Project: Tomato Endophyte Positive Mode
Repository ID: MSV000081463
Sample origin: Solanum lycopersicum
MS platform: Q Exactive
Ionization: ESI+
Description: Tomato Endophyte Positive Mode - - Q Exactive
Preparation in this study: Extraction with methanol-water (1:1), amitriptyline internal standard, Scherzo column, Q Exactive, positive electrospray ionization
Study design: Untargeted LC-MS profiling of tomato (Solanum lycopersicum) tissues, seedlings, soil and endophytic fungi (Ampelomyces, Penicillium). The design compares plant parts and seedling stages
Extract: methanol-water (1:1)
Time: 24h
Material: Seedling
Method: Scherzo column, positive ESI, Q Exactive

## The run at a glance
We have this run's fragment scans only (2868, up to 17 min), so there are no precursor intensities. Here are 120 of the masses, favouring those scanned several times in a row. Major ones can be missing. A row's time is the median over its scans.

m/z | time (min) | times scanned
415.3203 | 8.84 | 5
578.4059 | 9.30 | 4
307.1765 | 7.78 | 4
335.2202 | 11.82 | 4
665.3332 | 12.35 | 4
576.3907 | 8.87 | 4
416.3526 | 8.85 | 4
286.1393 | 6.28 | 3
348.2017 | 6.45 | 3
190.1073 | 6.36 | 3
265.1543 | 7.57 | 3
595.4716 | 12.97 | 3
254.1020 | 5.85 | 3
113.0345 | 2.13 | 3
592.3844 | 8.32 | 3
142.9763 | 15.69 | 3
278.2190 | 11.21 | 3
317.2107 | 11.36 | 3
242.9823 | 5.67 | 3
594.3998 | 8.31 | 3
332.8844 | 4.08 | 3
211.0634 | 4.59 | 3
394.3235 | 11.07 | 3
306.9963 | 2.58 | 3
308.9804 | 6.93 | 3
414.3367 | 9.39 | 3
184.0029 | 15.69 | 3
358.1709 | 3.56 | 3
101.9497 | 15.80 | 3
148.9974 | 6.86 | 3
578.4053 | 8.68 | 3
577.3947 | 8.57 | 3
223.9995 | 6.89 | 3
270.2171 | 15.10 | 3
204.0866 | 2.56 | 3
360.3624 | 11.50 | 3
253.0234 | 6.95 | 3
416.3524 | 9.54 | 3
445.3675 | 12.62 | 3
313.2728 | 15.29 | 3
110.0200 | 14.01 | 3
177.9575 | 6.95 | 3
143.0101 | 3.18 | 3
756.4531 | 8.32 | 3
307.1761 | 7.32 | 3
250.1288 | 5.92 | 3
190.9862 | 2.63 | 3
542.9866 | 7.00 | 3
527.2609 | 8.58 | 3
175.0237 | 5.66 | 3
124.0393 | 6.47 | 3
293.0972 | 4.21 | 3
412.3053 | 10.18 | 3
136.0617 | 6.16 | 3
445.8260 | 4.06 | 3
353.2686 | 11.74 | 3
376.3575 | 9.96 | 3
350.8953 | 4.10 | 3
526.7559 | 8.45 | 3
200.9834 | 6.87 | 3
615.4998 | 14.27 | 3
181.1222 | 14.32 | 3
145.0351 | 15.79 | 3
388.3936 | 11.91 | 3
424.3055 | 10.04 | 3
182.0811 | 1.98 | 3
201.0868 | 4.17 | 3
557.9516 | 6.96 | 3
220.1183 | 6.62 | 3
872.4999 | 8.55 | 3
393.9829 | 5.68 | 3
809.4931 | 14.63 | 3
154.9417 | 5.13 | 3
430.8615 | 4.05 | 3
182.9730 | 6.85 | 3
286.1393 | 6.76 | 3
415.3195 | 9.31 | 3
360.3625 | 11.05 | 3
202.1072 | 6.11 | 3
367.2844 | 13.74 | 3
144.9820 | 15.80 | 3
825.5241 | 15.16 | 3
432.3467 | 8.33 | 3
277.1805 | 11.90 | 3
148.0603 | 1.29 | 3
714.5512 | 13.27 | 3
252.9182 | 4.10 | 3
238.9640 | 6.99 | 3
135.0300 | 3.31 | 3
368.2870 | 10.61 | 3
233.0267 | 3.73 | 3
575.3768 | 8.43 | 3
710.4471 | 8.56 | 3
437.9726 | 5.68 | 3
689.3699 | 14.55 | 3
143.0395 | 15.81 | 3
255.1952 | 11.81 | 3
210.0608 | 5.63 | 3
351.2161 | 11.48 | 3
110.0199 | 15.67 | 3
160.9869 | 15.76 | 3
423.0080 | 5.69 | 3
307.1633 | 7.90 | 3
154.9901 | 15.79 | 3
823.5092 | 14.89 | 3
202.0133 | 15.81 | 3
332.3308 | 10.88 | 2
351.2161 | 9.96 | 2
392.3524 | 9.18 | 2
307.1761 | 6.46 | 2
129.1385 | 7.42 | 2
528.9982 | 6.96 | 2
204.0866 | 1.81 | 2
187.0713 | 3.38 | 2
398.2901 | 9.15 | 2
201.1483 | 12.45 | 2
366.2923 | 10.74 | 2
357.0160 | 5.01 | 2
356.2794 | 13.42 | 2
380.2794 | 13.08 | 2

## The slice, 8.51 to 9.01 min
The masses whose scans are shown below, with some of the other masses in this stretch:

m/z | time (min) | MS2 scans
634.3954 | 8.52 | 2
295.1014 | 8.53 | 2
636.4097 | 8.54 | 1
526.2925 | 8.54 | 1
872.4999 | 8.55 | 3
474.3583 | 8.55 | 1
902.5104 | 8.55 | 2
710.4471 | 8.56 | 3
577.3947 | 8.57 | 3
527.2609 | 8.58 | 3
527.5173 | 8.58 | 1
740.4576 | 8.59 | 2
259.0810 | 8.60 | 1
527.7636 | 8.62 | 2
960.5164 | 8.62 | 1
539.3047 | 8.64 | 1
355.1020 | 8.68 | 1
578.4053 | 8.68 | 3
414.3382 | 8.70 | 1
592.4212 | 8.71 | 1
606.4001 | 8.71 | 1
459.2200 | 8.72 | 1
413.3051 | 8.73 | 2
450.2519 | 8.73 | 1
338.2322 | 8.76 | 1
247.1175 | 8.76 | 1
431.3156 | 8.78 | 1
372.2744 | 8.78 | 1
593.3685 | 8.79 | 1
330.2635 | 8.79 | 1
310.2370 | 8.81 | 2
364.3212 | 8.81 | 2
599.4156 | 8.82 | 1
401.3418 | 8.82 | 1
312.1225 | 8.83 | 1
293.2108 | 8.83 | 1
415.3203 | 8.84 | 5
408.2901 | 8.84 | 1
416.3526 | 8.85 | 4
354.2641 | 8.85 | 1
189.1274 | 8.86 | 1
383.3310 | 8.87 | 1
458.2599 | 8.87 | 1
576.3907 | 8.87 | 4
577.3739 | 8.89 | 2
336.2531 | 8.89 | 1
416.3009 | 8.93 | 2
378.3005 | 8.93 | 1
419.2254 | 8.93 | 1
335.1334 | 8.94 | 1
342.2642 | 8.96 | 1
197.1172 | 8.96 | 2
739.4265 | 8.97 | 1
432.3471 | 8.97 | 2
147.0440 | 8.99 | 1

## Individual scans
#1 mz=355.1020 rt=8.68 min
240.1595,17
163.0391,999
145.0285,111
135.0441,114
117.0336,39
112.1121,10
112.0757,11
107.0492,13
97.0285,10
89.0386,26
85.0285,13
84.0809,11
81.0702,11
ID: Neutral formula C16H18O9 ([M+H]+); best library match Chlorogenic Acid, SMILES O=C(C=Cc1ccc(O)c(O)c1)OC1CC(O)(C(=O)O)CC(O)C1O. Ambiguous: Cryptochlorogenic acid (O=C(C=Cc1ccc(O)c(O)c1)OC1C(O)CC(O)(C(=O)O)CC1O) fits too.
Peak formulas, by exact mass: 89.0386 = C7H5+; 107.0492 = C7H7O+; 117.0336 = C8H5O+; 135.0441 = C8H7O2+; 145.0285 = C9H5O2+; 163.0391 = C9H7O3+

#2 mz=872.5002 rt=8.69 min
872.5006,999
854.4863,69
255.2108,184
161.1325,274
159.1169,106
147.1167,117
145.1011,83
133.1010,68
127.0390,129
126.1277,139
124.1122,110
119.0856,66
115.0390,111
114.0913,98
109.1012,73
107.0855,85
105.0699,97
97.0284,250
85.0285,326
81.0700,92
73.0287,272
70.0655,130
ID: Likely formula C44H73NO16 ([M+H]+, ion C44H74NO16+).
Candidates for C44H73NO16 [M+H]+, with the chance of each: CC1CCC2(NC1)OC1CC3C4CCC5CC(OC6OC(CO)C(OC7OC(CO)C(O)C(OC8OCC(O)C(O)C8O)C7O)C(O)C6O)CCC5(C)C4CCC3(C)C1C2C: 9%; CC1CCC2(NC1)OC1CC3C4CCC5CC(OC6OC(CO)C(OC7OC(CO)C(O)C(O)C7OC7OCC(O)C(O)C7O)C(O)C6O)CCC5(C)C4CCC3(C)C1C2C: 5%; CC1CCC2(NC1)OC1CC3C4CCC5CC(OC6OC(CO)C(O)C(OC7OCC(O)C(O)C7O)C6OC6OC(CO)C(O)C(O)C6O)CCC5(C)C4CCC3(C)C1C2C (in silico): 3%; none of these: 83%
Peak formulas, by exact mass: 70.0655 = C4H8N+; 73.0287 = C3H5O2+; 81.0700 = C6H9+; 85.0285 = C4H5O2+; 97.0284 = C5H5O2+; 105.0699 = C8H9+; 107.0855 = C8H11+; 109.1012 = C8H13+; 114.0913 = C6H12NO+; 115.0390 = C5H7O3+; 119.0856 = C9H11+; 124.1122 = C8H14N+; 126.1277 = C8H16N+; 127.0390 = C6H7O3+; 133.1010 = C10H13+; 145.1011 = C11H13+; 147.1167 = C11H15+; 159.1169 = C12H15+; 161.1325 = C12H17+; 255.2108 = C19H27+; 854.4863 = C44H72NO15+ loss of H2O; 872.5006 = C44H74NO16+ (precursor)

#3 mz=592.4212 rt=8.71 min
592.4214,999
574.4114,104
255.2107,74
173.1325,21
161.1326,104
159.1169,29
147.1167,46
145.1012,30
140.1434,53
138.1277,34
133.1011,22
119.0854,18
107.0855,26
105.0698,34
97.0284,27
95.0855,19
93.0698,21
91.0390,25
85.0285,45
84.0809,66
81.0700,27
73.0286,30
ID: Likely formula C34H57NO7 ([M+H]+, ion C34H58NO7+).
Candidates for C34H57NO7 [M+H]+, with the chance of each: CC1CCC2(OC3CC4C5CCC6CC(OC7OC(CO)C(O)C(O)C7O)CCC6(C)C5CCC4(C)C3C2C)N(C)C1 (in silico): 17%; none of these: 83%
Peak formulas, by exact mass: 73.0286 = C3H5O2+; 81.0700 = C6H9+; 84.0809 = C5H10N+; 85.0285 = C4H5O2+; 91.0390 = C3H7O3+; 93.0698 = C7H9+; 95.0855 = C7H11+; 97.0284 = C5H5O2+; 105.0698 = C8H9+; 107.0855 = C8H11+; 119.0854 = C9H11+; 133.1011 = C10H13+; 138.1277 = C9H16N+; 140.1434 = C9H18N+; 145.1012 = C11H13+; 147.1167 = C11H15+; 159.1169 = C12H15+; 161.1326 = C12H17+; 173.1325 = C13H17+; 255.2107 = C19H27+; 574.4114 = C34H56NO6+ loss of H2O; 592.4214 = C34H58NO7+ (precursor)

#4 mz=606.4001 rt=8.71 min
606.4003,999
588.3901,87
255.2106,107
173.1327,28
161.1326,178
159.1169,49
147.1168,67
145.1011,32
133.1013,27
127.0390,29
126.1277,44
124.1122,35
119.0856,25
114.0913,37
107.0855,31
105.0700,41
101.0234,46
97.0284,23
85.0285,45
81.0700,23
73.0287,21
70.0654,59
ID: Likely formula C34H55NO8 ([M+H]+, ion C34H56NO8+). Class: Steroids and steroid derivatives.
Peak formulas, by exact mass: 70.0654 = C4H8N+; 73.0287 = C3H5O2+; 81.0700 = C6H9+; 85.0285 = C4H5O2+; 97.0284 = C5H5O2+; 101.0234 = C4H5O3+; 105.0700 = C8H9+; 107.0855 = C8H11+; 114.0913 = C6H12NO+; 119.0856 = C9H11+; 124.1122 = C8H14N+; 126.1277 = C8H16N+; 127.0390 = C6H7O3+; 133.1013 = C10H13+; 145.1011 = C11H13+; 147.1168 = C11H15+; 159.1169 = C12H15+; 161.1326 = C12H17+; 173.1327 = C13H17+; 255.2106 = C19H27+; 588.3901 = C34H54NO7+ loss of H2O; 606.4003 = C34H56NO8+ (precursor)

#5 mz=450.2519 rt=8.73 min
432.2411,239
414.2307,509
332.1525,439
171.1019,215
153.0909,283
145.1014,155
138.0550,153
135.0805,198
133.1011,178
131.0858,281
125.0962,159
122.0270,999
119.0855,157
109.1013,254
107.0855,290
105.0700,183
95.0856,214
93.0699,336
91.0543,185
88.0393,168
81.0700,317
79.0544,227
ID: Likely formula C21H39NO7S ([M+H]+, ion C21H40NO7S+).
Peak formulas, by exact mass: 79.0544 = C6H7+; 81.0700 = C6H9+; 88.0393 = C3H6NO2+; 91.0543 = C7H7+; 93.0699 = C7H9+; 95.0856 = C7H11+; 105.0700 = C8H9+; 107.0855 = C8H11+; 109.1013 = C8H13+; 119.0855 = C9H11+; 122.0270 = C3H8NO2S+; 125.0962 = C8H13O+; 131.0858 = C10H11+; 133.1011 = C10H13+; 135.0805 = C9H11O+; 138.0550 = C7H8NO2+; 145.1014 = C11H13+; 153.0909 = C9H13O2+; 171.1019 = C9H15O3+; 332.1525 = C15H26NO5S+; 414.2307 = C21H36NO5S+ loss of 2 H2O; 432.2411 = C21H38NO6S+ loss of H2O

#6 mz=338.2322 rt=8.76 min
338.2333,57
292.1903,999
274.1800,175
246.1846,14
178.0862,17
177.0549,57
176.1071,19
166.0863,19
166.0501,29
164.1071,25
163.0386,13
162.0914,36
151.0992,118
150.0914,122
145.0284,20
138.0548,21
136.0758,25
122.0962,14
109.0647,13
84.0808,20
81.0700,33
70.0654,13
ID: Ion formula C19H32NO4+; adduct and structure open.
Peak formulas, by exact mass: 150.0914 = C9H12NO+; 151.0992 = C9H13NO+•; 177.0549 = C10H9O3+; 274.1800 = C17H24NO2+; 292.1903 = C17H26NO3+ loss of C2H6O; 338.2333 = C19H32NO4+ (precursor)

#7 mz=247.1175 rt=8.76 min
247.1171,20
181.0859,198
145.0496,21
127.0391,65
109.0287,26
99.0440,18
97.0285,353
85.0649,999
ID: Ion formula C11H19O6+; adduct and structure open.
Peak formulas, by exact mass: 85.0649 = C5H9O+; 97.0285 = C5H5O2+; 127.0391 = C6H7O3+; 181.0859 = C10H13O3+; 247.1171 = C11H19O6+ (precursor)

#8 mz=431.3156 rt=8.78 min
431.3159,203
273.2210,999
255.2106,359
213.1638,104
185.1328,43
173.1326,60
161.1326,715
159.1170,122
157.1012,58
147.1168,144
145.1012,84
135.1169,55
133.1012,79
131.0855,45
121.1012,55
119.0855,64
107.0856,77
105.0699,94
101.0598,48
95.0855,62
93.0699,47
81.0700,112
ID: Likely formula C27H42O4 ([M+H]+, ion C27H43O4+). Class: Steroids and steroid derivatives.
Peak formulas, by exact mass: 81.0700 = C6H9+; 93.0699 = C7H9+; 95.0855 = C7H11+; 101.0598 = C5H9O2+; 105.0699 = C8H9+; 107.0856 = C8H11+; 119.0855 = C9H11+; 121.1012 = C9H13+; 131.0855 = C10H11+; 133.1012 = C10H13+; 135.1169 = C10H15+; 145.1012 = C11H13+; 147.1168 = C11H15+; 157.1012 = C12H13+; 159.1170 = C12H15+; 161.1326 = C12H17+; 173.1326 = C13H17+; 185.1328 = C14H17+; 213.1638 = C16H21+; 255.2106 = C19H27+; 273.2210 = C19H29O+; 431.3159 = C27H43O4+ (precursor)

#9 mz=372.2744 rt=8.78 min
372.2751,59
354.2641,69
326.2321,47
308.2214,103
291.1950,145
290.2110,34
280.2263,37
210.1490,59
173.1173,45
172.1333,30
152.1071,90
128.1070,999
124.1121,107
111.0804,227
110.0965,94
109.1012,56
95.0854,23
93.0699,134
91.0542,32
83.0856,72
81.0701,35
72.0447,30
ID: Likely formula C20H37NO5 ([M+H]+, ion C20H38NO5+).
Peak formulas, by exact mass: 83.0856 = C6H11+; 93.0699 = C7H9+; 109.1012 = C8H13+; 110.0965 = C7H12N+; 111.0804 = C7H11O+; 124.1121 = C8H14N+; 128.1070 = C7H14NO+; 152.1071 = C9H14NO+; 173.1173 = C9H17O3+; 210.1490 = C12H20NO2+; 291.1950 = C18H27O3+; 308.2214 = C18H30NO3+; 326.2321 = C18H32NO4+ loss of C2H6O; 354.2641 = C20H36NO4+ loss of H2O; 372.2751 = C20H38NO5+ (precursor)

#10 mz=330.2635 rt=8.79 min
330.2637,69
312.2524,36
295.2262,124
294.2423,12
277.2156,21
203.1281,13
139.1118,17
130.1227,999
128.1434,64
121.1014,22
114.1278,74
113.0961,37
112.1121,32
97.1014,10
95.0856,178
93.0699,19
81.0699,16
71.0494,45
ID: Ion formula C18H36NO4+; adduct and structure open.
Peak formulas, by exact mass: 71.0494 = C4H7O+; 95.0856 = C7H11+; 114.1278 = C7H16N+; 128.1434 = C8H18N+; 130.1227 = C7H16NO+; 295.2262 = C18H31O3+ loss of H2O + NH3; 330.2637 = C18H36NO4+ (precursor)

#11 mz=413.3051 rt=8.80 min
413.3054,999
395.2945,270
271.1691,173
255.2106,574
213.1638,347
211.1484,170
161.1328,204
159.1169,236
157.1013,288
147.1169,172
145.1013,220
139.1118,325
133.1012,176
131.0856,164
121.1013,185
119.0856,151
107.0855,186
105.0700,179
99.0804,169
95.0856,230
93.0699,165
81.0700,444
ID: Elutes with scan 8, and together they fit one molecule, C27H42O4, as [M+H]+ there and [M+H-H2O]+ here. That would make the ion C27H41O3+.
Peak formulas, by exact mass: 81.0700 = C6H9+; 93.0699 = C7H9+; 95.0856 = C7H11+; 99.0804 = C6H11O+; 105.0700 = C8H9+; 107.0855 = C8H11+; 119.0856 = C9H11+; 121.1013 = C9H13+; 131.0856 = C10H11+; 133.1012 = C10H13+; 139.1118 = C9H15O+; 145.1013 = C11H13+; 147.1169 = C11H15+; 157.1013 = C12H13+; 159.1169 = C12H15+; 161.1328 = C12H17+; 211.1484 = C16H19+; 213.1638 = C16H21+; 255.2106 = C19H27+; 271.1691 = C18H23O2+; 395.2945 = C27H39O2+ loss of H2O; 413.3054 = C27H41O3+ (precursor)

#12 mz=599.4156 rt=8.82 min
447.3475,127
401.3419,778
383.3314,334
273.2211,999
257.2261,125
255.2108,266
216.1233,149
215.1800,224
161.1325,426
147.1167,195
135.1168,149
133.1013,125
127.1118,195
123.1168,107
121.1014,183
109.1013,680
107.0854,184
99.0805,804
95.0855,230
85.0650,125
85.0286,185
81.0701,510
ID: Likely formula C33H58O9 ([M+H]+, ion C33H59O9+).
Candidates for C33H58O9 [M+H]+, with the chance of each: CC(CCC(O)C(C)C1C(O)CC2C3CCC4CC(O)CCC4(C)C3CCC21C)COC1OC(CO)C(O)C(O)C1O (in silico): 12%; none of these: 88%
Peak formulas, by exact mass: 81.0701 = C6H9+; 85.0286 = C4H5O2+; 85.0650 = C5H9O+; 95.0855 = C7H11+; 99.0805 = C6H11O+; 107.0854 = C8H11+; 109.1013 = C8H13+; 121.1014 = C9H13+; 123.1168 = C9H15+; 127.1118 = C8H15O+; 133.1013 = C10H13+; 135.1168 = C10H15+; 147.1167 = C11H15+; 161.1325 = C12H17+; 215.1800 = C16H23+; 255.2108 = C19H27+; 257.2261 = C19H29+; 273.2211 = C19H29O+; 401.3419 = C27H45O2+; 447.3475 = C28H47O4+

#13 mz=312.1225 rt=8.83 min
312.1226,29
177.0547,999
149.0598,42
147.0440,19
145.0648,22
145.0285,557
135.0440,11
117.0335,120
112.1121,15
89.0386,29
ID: Ion formula C18H18NO4+; adduct and structure open.
Peak formulas, by exact mass: 117.0335 = C8H5O+; 145.0285 = C9H5O2+; 149.0598 = C9H9O2+; 177.0547 = C10H9O3+; 312.1226 = C18H18NO4+ (precursor)

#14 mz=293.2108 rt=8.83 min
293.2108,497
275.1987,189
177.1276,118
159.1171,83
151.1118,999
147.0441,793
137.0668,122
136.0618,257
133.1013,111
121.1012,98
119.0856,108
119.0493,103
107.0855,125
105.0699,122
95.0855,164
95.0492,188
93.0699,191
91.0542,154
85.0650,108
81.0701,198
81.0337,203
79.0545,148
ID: Ion formula C18H29O3+; adduct and structure open.
Peak formulas, by exact mass: 79.0545 = C6H7+; 81.0337 = C5H5O+; 81.0701 = C6H9+; 85.0650 = C5H9O+; 91.0542 = C7H7+; 93.0699 = C7H9+; 95.0492 = C6H7O+; 95.0855 = C7H11+; 105.0699 = C8H9+; 107.0855 = C8H11+; 119.0493 = C8H7O+; 119.0856 = C9H11+; 121.1012 = C9H13+; 133.1013 = C10H13+; 147.0441 = C9H7O2+; 151.1118 = C10H15O+; 159.1171 = C12H15+; 177.1276 = C12H17O+; 293.2108 = C18H29O3+ (precursor)

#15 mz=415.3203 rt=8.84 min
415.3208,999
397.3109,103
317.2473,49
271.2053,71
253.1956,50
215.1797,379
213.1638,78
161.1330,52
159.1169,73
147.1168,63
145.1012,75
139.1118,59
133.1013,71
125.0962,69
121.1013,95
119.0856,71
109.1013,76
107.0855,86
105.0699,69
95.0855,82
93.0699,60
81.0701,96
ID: Ion formula C27H43O3+; adduct and structure open.
Peak formulas, by exact mass: 81.0701 = C6H9+; 93.0699 = C7H9+; 95.0855 = C7H11+; 105.0699 = C8H9+; 107.0855 = C8H11+; 109.1013 = C8H13+; 119.0856 = C9H11+; 121.1013 = C9H13+; 125.0962 = C8H13O+; 133.1013 = C10H13+; 139.1118 = C9H15O+; 145.1012 = C11H13+; 147.1168 = C11H15+; 159.1169 = C12H15+; 161.1330 = C12H17+; 213.1638 = C16H21+; 215.1797 = C16H23+; 253.1956 = C19H25+; 271.2053 = C19H27O+; 317.2473 = C21H33O2+ loss of C6H10O; 397.3109 = C27H41O2+ loss of H2O; 415.3208 = C27H43O3+ (precursor)

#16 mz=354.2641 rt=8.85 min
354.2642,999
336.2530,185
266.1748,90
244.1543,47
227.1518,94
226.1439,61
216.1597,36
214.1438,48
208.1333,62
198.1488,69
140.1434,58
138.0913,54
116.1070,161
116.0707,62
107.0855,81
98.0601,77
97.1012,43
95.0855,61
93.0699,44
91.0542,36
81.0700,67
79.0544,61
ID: Likely formula C20H35NO4 ([M+H]+, ion C20H36NO4+).
Peak formulas, by exact mass: 79.0544 = C6H7+; 81.0700 = C6H9+; 91.0542 = C7H7+; 93.0699 = C7H9+; 95.0855 = C7H11+; 97.1012 = C7H13+; 98.0601 = C5H8NO+; 107.0855 = C8H11+; 116.0707 = C5H10NO2+; 116.1070 = C6H14NO+; 138.0913 = C8H12NO+; 140.1434 = C9H18N+; 198.1488 = C11H20NO2+; 208.1333 = C12H18NO2+; 214.1438 = C11H20NO3+; 216.1597 = C11H22NO3+; 226.1439 = C12H20NO3+; 244.1543 = C12H22NO4+; 266.1748 = C15H24NO3+ loss of C5H12O; 336.2530 = C20H34NO3+ loss of H2O; 354.2642 = C20H36NO4+ (precursor)

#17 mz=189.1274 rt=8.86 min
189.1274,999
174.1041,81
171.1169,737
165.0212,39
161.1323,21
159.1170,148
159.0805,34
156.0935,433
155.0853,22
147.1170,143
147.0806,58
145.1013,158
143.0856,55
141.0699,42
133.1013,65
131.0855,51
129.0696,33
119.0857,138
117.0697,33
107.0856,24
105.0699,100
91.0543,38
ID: Ion formula C13H17O+; adduct and structure open.
Peak formulas, by exact mass: 91.0543 = C7H7+ loss of C6H10O; 105.0699 = C8H9+ loss of C5H8O; 117.0697 = C9H9+ loss of C4H8O; 119.0857 = C9H11+ loss of C4H6O; 129.0696 = C10H9+ loss of C3H8O; 131.0855 = C10H11+ loss of C3H6O; 133.1013 = C10H13+ loss of C3H4O; 141.0699 = C11H9+; 143.0856 = C11H11+ loss of C2H6O; 145.1013 = C11H13+ loss of C2H4O; 147.0806 = C10H11O+ loss of C3H6; 147.1170 = C11H15+ loss of C2H2O; 156.0935 = C12H12+•; 159.0805 = C11H11O+ loss of C2H6; 159.1170 = C12H15+ loss of CH2O; 171.1169 = C13H15+ loss of H2O; 174.1041 = C12H14O+•; 189.1274 = C13H17O+ (precursor)

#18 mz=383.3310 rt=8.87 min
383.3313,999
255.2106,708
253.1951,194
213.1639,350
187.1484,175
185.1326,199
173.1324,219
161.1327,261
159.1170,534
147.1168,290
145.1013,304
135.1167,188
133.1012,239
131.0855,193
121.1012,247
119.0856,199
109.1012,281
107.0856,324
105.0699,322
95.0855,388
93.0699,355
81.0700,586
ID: Ion formula C27H43O+; adduct and structure open.
Peak formulas, by exact mass: 81.0700 = C6H9+; 93.0699 = C7H9+; 95.0855 = C7H11+; 105.0699 = C8H9+; 107.0856 = C8H11+; 109.1012 = C8H13+; 119.0856 = C9H11+; 121.1012 = C9H13+; 131.0855 = C10H11+; 133.1012 = C10H13+; 135.1167 = C10H15+; 145.1013 = C11H13+; 147.1168 = C11H15+; 159.1170 = C12H15+; 161.1327 = C12H17+; 173.1324 = C13H17+; 185.1326 = C14H17+; 187.1484 = C14H19+; 213.1639 = C16H21+; 253.1951 = C19H25+; 255.2106 = C19H27+; 383.3313 = C27H43O+ (precursor)

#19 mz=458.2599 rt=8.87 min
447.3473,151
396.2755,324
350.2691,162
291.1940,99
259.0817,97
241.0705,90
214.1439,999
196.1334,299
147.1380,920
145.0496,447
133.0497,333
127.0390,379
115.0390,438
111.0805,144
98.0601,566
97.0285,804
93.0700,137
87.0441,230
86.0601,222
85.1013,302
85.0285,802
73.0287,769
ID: Ion formula C19H40NO11+; adduct and structure open.
Peak formulas, by exact mass: 73.0287 = C3H5O2+; 85.0285 = C4H5O2+; 85.1013 = C6H13+; 87.0441 = C4H7O2+; 93.0700 = C7H9+; 97.0285 = C5H5O2+; 111.0805 = C7H11O+; 115.0390 = C5H7O3+; 127.0390 = C6H7O3+; 133.0497 = C5H9O4+; 145.0496 = C6H9O4+; 147.1380 = C8H19O2+; 196.1334 = C11H18NO2+; 214.1439 = C11H20NO3+; 241.0705 = C11H13O6+

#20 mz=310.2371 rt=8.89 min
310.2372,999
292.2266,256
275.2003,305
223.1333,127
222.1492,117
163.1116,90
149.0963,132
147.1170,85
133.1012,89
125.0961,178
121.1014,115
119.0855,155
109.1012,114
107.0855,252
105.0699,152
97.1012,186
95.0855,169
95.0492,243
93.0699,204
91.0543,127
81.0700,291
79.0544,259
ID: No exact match. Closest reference: FA 18:4;O ([M+H]+ 293.2111), shifted by +17.0265 (+H3N). 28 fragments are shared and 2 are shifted. That gives C18H32NO3+. The formula is firmer than the structure.
Peak formulas, by exact mass: 79.0544 = C6H7+; 81.0700 = C6H9+; 91.0543 = C7H7+; 93.0699 = C7H9+; 95.0492 = C6H7O+; 95.0855 = C7H11+; 97.1012 = C7H13+; 105.0699 = C8H9+; 107.0855 = C8H11+; 109.1012 = C8H13+; 119.0855 = C9H11+; 121.1014 = C9H13+; 125.0961 = C8H13O+; 133.1012 = C10H13+; 147.1170 = C11H15+; 149.0963 = C10H13O+; 163.1116 = C11H15O+; 275.2003 = C18H27O2+ loss of H2O + NH3; 292.2266 = C18H30NO2+ loss of H2O; 310.2372 = C18H32NO3+ (precursor)

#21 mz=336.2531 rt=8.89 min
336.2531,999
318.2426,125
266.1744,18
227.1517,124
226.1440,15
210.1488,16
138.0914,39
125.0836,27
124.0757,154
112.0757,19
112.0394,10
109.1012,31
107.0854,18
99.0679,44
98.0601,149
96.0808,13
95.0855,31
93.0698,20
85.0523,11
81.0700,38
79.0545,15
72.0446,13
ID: Comes out with scan 16, and together they fit one molecule, C20H35NO4, as [M+H]+ there and [M+H-H2O]+ here. The ion is then C20H34NO3+.
Peak formulas, by exact mass: 72.0446 = C3H6NO+; 79.0545 = C6H7+; 81.0700 = C6H9+; 93.0698 = C7H9+; 95.0855 = C7H11+; 96.0808 = C6H10N+; 98.0601 = C5H8NO+; 107.0854 = C8H11+; 109.1012 = C8H13+; 112.0394 = C5H6NO2+; 112.0757 = C6H10NO+; 124.0757 = C7H10NO+; 138.0914 = C8H12NO+; 210.1488 = C12H20NO2+; 226.1440 = C12H20NO3+; 266.1744 = C15H24NO3+ loss of C5H10; 318.2426 = C20H32NO2+ loss of H2O; 336.2531 = C20H34NO3+ (precursor)

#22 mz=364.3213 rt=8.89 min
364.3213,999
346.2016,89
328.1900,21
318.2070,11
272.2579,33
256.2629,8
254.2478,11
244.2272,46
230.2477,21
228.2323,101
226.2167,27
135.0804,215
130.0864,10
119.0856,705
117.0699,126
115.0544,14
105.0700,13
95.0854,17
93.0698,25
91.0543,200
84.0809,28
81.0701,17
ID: Ion formula C23H42NO2+; adduct and structure open. Class: Benzene and substituted derivatives.
Peak formulas, by exact mass: 84.0809 = C5H10N+; 91.0543 = C7H7+; 117.0699 = C9H9+; 119.0856 = C9H11+; 135.0804 = C9H11O+; 228.2323 = C14H30NO+; 244.2272 = C14H30NO2+; 272.2579 = C16H34NO2+ loss of C7H8; 364.3213 = C23H42NO2+ (precursor)

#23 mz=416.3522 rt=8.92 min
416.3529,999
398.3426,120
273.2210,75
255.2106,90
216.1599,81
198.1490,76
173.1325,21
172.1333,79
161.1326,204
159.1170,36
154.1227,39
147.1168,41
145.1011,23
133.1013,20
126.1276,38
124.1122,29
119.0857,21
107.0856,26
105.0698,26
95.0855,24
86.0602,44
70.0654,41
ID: Formula C27H45NO2, ion [M+H]+. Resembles Tomatidine (CC1CCC2(NC1)OC1CC3C4CCC5CC(O)CCC5(C)C4CCC3(C)C1C2C) but not peak for peak; possibly an isomer.
Peak formulas, by exact mass: 70.0654 = C4H8N+; 95.0855 = C7H11+; 105.0698 = C8H9+; 107.0856 = C8H11+; 119.0857 = C9H11+; 124.1122 = C8H14N+; 126.1276 = C8H16N+; 133.1013 = C10H13+; 145.1011 = C11H13+; 147.1168 = C11H15+; 159.1170 = C12H15+; 161.1326 = C12H17+; 173.1325 = C13H17+; 255.2106 = C19H27+; 273.2210 = C19H29O+; 398.3426 = C27H44NO+ loss of H2O; 416.3529 = C27H46NO2+ (precursor)

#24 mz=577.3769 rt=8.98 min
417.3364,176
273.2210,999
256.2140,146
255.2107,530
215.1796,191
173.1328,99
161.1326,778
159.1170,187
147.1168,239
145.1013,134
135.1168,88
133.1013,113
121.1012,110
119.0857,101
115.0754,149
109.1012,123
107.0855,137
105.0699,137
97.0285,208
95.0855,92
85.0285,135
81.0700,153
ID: Small ions: 173.1328 C13H17+, 161.1326 C12H17+, 159.1170 C12H15+, 147.1168 C11H15+, 145.1013 C11H13+, 135.1168 C10H15+, 133.1013 C10H13+, 121.1012 C9H13+, 119.0857 C9H11+, 115.0754 C6H11O2+, 109.1012 C8H13+, 107.0855 C8H11+, 105.0699 C8H9+, 97.0285 C5H5O2+, 95.0855 C7H11+, 85.0285 C4H5O2+, 81.0700 C6H9+. No confident formula. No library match.

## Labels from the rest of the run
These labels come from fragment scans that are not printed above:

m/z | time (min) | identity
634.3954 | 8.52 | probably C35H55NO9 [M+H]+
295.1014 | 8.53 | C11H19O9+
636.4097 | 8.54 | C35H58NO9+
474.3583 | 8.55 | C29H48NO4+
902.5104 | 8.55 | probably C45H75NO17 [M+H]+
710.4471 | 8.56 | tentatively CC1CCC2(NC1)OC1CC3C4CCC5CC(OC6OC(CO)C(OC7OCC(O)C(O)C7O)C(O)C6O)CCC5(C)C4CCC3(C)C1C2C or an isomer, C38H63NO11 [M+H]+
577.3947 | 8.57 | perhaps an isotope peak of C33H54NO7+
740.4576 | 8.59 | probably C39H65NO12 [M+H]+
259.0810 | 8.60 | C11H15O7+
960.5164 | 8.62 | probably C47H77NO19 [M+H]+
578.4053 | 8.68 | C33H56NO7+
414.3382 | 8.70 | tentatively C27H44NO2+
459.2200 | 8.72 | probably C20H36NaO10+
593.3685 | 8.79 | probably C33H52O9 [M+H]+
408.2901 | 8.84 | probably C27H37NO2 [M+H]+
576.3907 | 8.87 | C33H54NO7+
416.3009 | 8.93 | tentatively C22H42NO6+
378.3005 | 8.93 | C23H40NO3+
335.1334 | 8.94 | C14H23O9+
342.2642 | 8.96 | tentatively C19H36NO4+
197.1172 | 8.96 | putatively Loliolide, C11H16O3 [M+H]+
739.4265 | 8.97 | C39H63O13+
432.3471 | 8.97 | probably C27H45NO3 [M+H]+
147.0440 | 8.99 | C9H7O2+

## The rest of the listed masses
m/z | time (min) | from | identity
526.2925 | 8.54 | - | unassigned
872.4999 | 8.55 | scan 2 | probably C44H73NO16 [M+H]+
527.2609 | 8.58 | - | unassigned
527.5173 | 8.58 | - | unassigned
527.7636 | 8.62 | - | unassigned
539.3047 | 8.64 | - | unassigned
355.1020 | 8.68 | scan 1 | putatively Chlorogenic Acid or an isomer, C16H18O9 [M+H]+
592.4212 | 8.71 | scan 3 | probably C34H57NO7 [M+H]+
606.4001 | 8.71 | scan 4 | probably C34H55NO8 [M+H]+
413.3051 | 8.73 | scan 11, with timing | probably [M+H-H2O]+ of the molecule that gives 431.3156 (C27H42O4)
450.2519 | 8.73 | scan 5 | probably C21H39NO7S [M+H]+
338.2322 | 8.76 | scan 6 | C19H32NO4+
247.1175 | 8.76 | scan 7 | C11H19O6+
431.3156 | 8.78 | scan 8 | probably C27H42O4 [M+H]+
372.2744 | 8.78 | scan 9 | probably C20H37NO5 [M+H]+
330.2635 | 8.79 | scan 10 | C18H36NO4+
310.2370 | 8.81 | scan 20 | C18H32NO3+
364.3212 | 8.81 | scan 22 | C23H42NO2+
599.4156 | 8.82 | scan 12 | probably C33H58O9 [M+H]+
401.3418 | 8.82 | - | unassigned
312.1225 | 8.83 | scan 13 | C18H18NO4+
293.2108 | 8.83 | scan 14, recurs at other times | C18H29O3+ (perhaps background, or a peak's tail)
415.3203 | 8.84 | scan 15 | C27H43O3+
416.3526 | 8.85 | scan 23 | tentatively Tomatidine or an isomer, C27H45NO2 [M+H]+
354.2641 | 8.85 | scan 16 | probably C20H35NO4 [M+H]+
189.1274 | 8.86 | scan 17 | C13H17O+
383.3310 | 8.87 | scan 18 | C27H43O+
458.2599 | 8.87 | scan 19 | C19H40NO11+
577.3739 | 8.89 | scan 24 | unassigned
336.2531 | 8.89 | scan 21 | C20H34NO3+
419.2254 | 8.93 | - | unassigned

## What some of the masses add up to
- At 8.78 min, 2 masses probably come from one molecule, C27H42O4: 431.3156 [M+H]+ and 413.3051 [M+H-H2O]+.